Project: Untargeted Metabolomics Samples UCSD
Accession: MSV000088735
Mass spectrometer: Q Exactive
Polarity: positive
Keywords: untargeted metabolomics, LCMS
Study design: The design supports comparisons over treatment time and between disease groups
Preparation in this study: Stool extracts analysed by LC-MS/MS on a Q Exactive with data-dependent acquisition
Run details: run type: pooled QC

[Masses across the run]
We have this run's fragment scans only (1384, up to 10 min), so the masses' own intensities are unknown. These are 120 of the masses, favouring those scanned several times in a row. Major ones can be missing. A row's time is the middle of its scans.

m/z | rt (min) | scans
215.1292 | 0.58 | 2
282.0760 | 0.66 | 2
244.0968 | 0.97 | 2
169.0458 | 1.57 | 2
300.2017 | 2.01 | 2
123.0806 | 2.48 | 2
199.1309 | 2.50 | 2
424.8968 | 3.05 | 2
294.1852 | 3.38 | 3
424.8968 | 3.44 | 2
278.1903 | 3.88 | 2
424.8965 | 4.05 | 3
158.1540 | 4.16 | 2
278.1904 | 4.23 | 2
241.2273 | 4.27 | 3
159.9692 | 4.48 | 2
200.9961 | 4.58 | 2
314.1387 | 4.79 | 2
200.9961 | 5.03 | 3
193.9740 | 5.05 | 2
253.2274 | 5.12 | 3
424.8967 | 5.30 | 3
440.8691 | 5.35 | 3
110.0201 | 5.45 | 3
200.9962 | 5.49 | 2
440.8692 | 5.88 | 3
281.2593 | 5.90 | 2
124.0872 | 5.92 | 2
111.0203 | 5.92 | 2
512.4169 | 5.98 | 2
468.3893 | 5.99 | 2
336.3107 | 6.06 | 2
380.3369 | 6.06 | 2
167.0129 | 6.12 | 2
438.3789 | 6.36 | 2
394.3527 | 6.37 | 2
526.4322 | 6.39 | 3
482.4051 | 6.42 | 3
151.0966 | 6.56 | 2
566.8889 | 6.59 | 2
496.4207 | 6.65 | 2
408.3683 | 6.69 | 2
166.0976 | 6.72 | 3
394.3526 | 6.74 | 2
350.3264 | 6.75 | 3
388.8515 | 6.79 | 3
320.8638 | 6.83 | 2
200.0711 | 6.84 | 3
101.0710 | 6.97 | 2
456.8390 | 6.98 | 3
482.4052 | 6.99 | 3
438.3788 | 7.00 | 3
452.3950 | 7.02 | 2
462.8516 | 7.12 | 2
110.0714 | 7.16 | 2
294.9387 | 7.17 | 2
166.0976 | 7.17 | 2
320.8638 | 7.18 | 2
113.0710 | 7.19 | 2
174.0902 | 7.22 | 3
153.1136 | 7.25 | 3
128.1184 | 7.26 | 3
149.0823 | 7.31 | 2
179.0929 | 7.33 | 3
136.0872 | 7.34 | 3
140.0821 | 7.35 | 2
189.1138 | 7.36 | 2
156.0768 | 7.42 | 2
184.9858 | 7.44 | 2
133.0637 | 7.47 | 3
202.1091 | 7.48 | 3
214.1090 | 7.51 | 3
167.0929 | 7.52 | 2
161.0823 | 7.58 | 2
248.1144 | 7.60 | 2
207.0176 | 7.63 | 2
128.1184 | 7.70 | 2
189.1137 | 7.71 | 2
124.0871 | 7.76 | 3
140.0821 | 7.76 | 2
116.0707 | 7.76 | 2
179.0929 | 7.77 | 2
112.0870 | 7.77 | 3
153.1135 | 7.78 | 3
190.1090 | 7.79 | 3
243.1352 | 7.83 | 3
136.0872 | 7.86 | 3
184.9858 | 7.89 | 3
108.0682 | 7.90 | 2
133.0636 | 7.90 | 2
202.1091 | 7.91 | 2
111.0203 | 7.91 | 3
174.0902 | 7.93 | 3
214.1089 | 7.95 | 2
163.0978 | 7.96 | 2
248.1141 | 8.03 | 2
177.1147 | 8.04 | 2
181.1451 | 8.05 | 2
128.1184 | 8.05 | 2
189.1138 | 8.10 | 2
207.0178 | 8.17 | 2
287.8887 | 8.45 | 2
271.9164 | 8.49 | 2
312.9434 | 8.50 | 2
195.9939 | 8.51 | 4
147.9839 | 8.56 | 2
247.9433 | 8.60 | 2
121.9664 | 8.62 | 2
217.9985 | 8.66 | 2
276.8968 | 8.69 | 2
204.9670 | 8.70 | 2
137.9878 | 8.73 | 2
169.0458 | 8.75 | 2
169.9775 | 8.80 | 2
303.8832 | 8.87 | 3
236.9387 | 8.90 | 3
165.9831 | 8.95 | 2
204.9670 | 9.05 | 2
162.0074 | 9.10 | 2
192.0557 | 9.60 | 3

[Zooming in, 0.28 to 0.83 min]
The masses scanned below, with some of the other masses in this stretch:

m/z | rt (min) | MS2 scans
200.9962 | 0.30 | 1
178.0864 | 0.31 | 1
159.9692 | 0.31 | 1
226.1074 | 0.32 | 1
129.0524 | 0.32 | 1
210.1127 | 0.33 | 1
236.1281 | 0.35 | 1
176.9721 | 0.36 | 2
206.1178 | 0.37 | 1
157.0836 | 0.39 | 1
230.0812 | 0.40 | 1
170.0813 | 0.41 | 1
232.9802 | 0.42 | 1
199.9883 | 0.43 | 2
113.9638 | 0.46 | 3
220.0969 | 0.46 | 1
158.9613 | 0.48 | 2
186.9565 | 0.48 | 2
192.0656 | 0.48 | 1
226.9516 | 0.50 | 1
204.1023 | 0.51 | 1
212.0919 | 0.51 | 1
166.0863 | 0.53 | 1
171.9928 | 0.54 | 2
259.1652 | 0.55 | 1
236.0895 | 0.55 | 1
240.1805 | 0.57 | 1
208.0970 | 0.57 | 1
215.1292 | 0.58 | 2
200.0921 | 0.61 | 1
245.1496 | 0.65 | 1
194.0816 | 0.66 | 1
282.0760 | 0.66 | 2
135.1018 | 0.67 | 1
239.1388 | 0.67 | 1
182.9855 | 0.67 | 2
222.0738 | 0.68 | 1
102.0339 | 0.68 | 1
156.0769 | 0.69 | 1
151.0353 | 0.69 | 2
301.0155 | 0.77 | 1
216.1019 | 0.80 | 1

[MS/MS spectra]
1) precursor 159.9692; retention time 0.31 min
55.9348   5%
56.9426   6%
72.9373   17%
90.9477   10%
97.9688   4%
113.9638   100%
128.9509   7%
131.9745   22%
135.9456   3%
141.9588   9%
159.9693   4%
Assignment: Likely inorganic or metal-containing ion. Estimated probability 0.80.

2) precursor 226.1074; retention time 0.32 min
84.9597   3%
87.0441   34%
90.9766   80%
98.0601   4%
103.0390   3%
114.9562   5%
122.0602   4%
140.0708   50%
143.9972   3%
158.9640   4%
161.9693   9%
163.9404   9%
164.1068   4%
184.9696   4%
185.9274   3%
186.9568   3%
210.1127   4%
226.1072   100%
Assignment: Ion formula C11H16NO4+; adduct and structure open. A better scan would help confirm this.

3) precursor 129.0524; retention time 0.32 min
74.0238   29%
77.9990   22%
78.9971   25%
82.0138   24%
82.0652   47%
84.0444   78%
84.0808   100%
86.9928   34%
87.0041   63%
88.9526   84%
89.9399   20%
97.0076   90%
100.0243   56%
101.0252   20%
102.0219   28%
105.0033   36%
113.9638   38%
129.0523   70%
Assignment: No formula scored well. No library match.

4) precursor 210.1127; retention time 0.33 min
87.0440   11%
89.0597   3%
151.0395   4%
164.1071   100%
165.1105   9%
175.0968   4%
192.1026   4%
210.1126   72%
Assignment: Likely formula C11H15NO3 ([M+H]+, ion C11H16NO3+). Estimated probability 0.88.
Peak formulas, by exact mass:
  210.1126: precursor
  192.1026: C11H14NO2+ (loss of H2O)
  164.1071: C10H14NO+ (loss of CH2O2)
  151.0395: C8H7O3+ (loss of C3H9N)
  87.0440: C4H7O2+

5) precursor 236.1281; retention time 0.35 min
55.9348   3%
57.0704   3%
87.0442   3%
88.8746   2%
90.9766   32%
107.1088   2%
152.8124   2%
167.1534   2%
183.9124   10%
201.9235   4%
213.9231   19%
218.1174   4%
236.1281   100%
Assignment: Ion formula probably C13H18NO3+. Possibly formed in the source.

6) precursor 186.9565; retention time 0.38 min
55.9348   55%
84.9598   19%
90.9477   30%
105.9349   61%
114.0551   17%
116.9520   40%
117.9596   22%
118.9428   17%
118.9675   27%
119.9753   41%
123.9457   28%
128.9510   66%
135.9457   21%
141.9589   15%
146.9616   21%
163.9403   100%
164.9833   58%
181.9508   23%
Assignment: Likely inorganic or metal-containing ion. Estimated probability 0.80.

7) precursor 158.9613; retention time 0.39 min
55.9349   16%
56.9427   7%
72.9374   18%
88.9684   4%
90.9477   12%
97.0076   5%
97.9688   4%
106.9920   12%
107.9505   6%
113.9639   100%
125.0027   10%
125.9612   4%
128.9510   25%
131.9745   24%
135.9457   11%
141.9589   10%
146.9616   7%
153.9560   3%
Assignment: Likely salt cluster ion. Estimated probability 0.80.

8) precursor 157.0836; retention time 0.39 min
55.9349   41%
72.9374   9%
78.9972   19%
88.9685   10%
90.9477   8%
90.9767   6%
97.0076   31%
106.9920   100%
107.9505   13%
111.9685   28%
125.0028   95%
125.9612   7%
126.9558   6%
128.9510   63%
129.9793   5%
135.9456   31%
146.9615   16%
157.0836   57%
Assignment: Ion formula C6H14NaO3+; adduct and structure open. This ion alone may not settle the call. Some main peaks are unassigned, so the spectrum may be mixed.

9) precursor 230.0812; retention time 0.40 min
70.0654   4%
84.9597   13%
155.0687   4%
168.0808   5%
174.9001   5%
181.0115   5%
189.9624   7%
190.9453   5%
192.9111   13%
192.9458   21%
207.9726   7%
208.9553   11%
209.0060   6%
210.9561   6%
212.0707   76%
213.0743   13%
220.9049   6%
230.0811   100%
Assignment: Ion formula probably C13H12NO3+. This spectrum alone may not be enough to confirm it. Estimated probability 0.84.
Peak formulas, by exact mass:
  230.0811: precursor
  212.0707: C13H10NO2+ (loss of H2O)
  168.0808: C12H10N+ (loss of CH2O3)

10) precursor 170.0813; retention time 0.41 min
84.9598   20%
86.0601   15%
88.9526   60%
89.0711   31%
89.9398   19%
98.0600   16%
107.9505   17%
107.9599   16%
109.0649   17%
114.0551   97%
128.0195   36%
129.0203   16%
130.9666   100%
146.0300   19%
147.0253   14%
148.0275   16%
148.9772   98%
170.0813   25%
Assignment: Ion formula probably C8H12NO3+. Some main peaks are unassigned, so the spectrum may be mixed.

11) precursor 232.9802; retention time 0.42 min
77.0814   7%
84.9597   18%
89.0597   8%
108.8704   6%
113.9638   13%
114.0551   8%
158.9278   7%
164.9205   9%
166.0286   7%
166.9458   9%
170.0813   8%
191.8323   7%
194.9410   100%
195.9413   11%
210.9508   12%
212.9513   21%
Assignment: Likely inorganic or metal-containing ion. Estimated probability 0.80.

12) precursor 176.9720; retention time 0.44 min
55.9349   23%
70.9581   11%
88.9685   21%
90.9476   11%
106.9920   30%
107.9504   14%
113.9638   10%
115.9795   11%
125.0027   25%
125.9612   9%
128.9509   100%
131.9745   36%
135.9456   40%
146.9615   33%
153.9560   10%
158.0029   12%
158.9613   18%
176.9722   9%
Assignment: Likely inorganic or metal-containing ion. Estimated probability 0.80.

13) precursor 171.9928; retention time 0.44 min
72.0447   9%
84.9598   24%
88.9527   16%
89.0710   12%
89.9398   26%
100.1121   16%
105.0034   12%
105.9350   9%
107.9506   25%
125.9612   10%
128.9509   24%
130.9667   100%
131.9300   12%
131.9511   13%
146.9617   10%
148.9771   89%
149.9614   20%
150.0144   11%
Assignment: Likely inorganic or metal-containing ion. Estimated probability 0.80.

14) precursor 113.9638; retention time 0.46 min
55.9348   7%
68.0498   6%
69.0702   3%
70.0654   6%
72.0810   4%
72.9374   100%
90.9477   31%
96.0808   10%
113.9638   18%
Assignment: Probably not a sample metabolite as such: iron adduct ion, FeC2H4NO+. Estimated probability 0.97.

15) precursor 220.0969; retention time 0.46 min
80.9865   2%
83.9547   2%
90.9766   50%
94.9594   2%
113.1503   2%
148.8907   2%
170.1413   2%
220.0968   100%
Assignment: Ion formula probably C12H14NO3+.

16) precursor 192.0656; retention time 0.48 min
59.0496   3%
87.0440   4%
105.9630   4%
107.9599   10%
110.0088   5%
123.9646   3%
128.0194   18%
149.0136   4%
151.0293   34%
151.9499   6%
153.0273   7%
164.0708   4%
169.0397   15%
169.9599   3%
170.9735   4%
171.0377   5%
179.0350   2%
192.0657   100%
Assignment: Probably not a sample metabolite as such: calcium adduct ion, CaC4H14N3O3+. Estimated probability 0.57.

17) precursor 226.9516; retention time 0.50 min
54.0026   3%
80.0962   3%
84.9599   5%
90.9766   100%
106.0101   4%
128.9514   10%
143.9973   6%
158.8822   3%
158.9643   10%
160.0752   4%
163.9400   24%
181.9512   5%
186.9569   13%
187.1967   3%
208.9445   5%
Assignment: Likely salt cluster ion. Estimated probability 0.80.

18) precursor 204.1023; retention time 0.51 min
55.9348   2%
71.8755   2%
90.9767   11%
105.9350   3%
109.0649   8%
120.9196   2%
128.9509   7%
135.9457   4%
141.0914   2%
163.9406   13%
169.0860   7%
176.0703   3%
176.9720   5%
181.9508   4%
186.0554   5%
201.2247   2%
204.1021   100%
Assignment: Mass differences fit C2H4 to 176.0703. No formula scored well. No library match.

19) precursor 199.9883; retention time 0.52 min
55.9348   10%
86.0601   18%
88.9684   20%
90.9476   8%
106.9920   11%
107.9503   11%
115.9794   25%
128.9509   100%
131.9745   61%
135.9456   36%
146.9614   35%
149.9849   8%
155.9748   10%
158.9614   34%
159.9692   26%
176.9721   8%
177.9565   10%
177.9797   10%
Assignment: Likely inorganic or metal-containing ion. Estimated probability 0.80.

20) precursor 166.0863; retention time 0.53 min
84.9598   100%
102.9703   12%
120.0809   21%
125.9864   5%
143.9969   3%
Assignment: Ion formula C9H12NO2+; adduct and structure open. Some main peaks are unassigned, so the spectrum may be mixed.

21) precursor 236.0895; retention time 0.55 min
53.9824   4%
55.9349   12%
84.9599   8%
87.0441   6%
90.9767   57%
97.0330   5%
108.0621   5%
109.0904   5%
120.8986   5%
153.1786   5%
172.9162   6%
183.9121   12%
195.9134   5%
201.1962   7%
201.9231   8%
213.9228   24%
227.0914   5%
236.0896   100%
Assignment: Ion formula probably C10H15NNaO4+. This ion alone may not settle the call.

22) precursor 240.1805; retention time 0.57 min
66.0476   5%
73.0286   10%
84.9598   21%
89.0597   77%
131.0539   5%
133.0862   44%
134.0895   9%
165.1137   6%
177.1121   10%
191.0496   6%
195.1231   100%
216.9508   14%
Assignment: Likely 3,6,9,12-Tetraoxatetradecan-1-ol, CCOCCOCCOCCOCCO (C10H22O5, [M+NH4]+). Estimated probability 0.74.
Peak formulas, by exact mass:
  195.1231: C8H19O5+ (loss of C2H7N)
  177.1121: C8H17O4+
  89.0597: C4H9O2+
  73.0286: C3H5O2+
Chance of each structure for C10H22O5 [M+NH4]+:
  0.74 3,6,9,12-Tetraoxatetradecan-1-ol, CCOCCOCCOCCOCCO
  0.26 other

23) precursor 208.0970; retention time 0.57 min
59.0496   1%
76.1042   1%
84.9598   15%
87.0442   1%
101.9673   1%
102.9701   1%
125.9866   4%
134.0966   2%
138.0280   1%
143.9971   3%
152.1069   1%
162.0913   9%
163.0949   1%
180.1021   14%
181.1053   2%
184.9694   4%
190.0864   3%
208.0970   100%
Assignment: Ion formula C11H14NO3+; adduct and structure open. A better scan would help confirm this.

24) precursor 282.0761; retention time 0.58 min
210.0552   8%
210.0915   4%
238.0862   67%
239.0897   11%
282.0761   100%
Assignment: Likely formula C16H11NO4 ([M+H]+, ion C16H12NO4+). Estimated probability 0.82.
Peak formulas, by exact mass:
  282.0761: precursor
  238.0862: C15H12NO2+ (loss of CO2)
  210.0915: C14H12NO+ (loss of C2O3)
  210.0552: C13H8NO2+ (loss of C3H4O2)

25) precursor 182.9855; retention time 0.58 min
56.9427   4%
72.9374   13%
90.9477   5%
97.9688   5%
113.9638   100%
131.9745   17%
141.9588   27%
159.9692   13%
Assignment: Likely inorganic or metal-containing ion. Estimated probability 0.80.

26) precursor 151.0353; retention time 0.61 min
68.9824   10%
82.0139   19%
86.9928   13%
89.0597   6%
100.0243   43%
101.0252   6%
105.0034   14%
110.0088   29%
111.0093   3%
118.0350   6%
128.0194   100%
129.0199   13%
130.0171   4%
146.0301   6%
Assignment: Probably not a sample metabolite as such: magnesium adduct ion, MgC5H7N2O2+. Estimated probability 0.79.

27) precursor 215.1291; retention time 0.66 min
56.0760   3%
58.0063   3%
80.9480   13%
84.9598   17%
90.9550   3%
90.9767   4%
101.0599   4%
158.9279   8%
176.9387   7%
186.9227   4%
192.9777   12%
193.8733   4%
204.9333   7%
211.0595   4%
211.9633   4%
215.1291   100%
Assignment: Likely inorganic or metal-containing ion. A better scan would help confirm this. Estimated probability 0.78.

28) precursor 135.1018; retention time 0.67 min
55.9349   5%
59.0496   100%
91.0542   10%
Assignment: Likely formula C6H14O3 ([M+H]+, ion C6H15O3+). Estimated probability 0.99. Class: Organooxygen compounds.
Peak formulas, by exact mass:
  59.0496: C3H7O+ (loss of C3H8O2)
Chance of each structure for C6H14O3 [M+H]+:
  0.44 Diglyme, COCCOCCOC
  0.04 poly(propylene glycol) macromolecule, CC(O)COC(C)CO
  0.52 other

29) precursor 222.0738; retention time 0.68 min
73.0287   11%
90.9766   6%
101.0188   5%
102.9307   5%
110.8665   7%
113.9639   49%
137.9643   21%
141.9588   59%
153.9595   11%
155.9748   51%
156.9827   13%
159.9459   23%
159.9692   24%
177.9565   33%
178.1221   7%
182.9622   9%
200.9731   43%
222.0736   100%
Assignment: Likely inorganic or metal-containing ion. Estimated probability 0.80.

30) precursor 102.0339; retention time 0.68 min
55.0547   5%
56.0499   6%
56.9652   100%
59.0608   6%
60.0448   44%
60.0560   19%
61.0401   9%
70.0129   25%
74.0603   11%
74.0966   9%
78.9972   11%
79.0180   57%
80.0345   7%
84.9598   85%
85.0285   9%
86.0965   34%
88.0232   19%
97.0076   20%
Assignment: Ion formula probably C7H4N+. This ion alone may not settle the call. Some main peaks are unassigned, so the spectrum may be mixed.

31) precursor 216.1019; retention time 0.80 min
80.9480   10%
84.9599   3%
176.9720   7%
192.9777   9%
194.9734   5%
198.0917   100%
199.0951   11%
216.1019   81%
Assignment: Likely formula C13H13NO2 ([M+H]+, ion C13H14NO2+). Estimated probability 0.93.
Peak formulas, by exact mass:
  216.1019: precursor
  198.0917: C13H12NO+ (loss of H2O)

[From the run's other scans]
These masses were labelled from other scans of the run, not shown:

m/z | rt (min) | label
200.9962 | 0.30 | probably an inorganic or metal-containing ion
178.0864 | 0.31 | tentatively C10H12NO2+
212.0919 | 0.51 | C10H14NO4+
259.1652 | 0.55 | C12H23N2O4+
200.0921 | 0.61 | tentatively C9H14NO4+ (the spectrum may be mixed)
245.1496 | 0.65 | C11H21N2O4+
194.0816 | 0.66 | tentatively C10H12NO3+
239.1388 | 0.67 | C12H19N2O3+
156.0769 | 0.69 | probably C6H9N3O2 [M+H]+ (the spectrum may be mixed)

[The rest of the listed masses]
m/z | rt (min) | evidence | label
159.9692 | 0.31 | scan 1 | probably an inorganic or metal-containing ion
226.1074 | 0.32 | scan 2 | probably C11H16NO4+
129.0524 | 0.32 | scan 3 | unknown
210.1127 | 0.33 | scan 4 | probably C11H15NO3 [M+H]+
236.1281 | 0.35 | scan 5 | tentatively C13H18NO3+
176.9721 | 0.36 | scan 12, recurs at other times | probably an inorganic or metal-containing ion (perhaps background, or a peak's tail)
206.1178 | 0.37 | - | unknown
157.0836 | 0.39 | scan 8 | probably C6H14NaO3+ (the spectrum may be mixed)
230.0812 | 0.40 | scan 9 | tentatively C13H12NO3+
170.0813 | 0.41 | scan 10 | tentatively C8H12NO3+ (the spectrum may be mixed)
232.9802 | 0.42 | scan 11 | probably an inorganic or metal-containing ion
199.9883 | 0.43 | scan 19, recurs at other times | probably an inorganic or metal-containing ion (perhaps background, or a peak's tail)
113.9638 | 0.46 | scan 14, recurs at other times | probably an iron adduct ion (perhaps background, or a peak's tail)
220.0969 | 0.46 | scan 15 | tentatively C12H14NO3+
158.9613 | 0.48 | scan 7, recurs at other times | probably a salt cluster ion (perhaps background, or a peak's tail)
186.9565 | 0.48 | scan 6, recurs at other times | probably an inorganic or metal-containing ion (perhaps background, or a peak's tail)
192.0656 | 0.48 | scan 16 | probably a calcium adduct ion
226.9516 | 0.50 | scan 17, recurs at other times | probably a salt cluster ion (perhaps background, or a peak's tail)
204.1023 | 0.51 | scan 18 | unknown
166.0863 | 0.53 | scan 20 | probably C9H12NO2+ (the spectrum may be mixed)
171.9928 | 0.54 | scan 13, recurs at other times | probably an inorganic or metal-containing ion (perhaps background, or a peak's tail)
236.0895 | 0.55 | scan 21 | tentatively C10H15NNaO4+
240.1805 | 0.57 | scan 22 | likely 3,6,9,12-Tetraoxatetradecan-1-ol, C10H22O5 [M+NH4]+, usually a lab contaminant
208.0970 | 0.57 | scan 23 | probably C11H14NO3+
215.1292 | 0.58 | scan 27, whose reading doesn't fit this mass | unknown
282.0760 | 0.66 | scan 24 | probably C16H11NO4 [M+H]+
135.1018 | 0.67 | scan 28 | probably C6H14O3 [M+H]+
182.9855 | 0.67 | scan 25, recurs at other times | probably an inorganic or metal-containing ion (perhaps background, or a peak's tail)
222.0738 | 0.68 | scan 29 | probably an inorganic or metal-containing ion
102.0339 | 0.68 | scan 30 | tentatively C7H4N+ (the spectrum may be mixed)
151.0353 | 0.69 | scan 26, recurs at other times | probably a magnesium adduct ion (perhaps background, or a peak's tail)
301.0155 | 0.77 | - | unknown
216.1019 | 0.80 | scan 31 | probably C13H13NO2 [M+H]+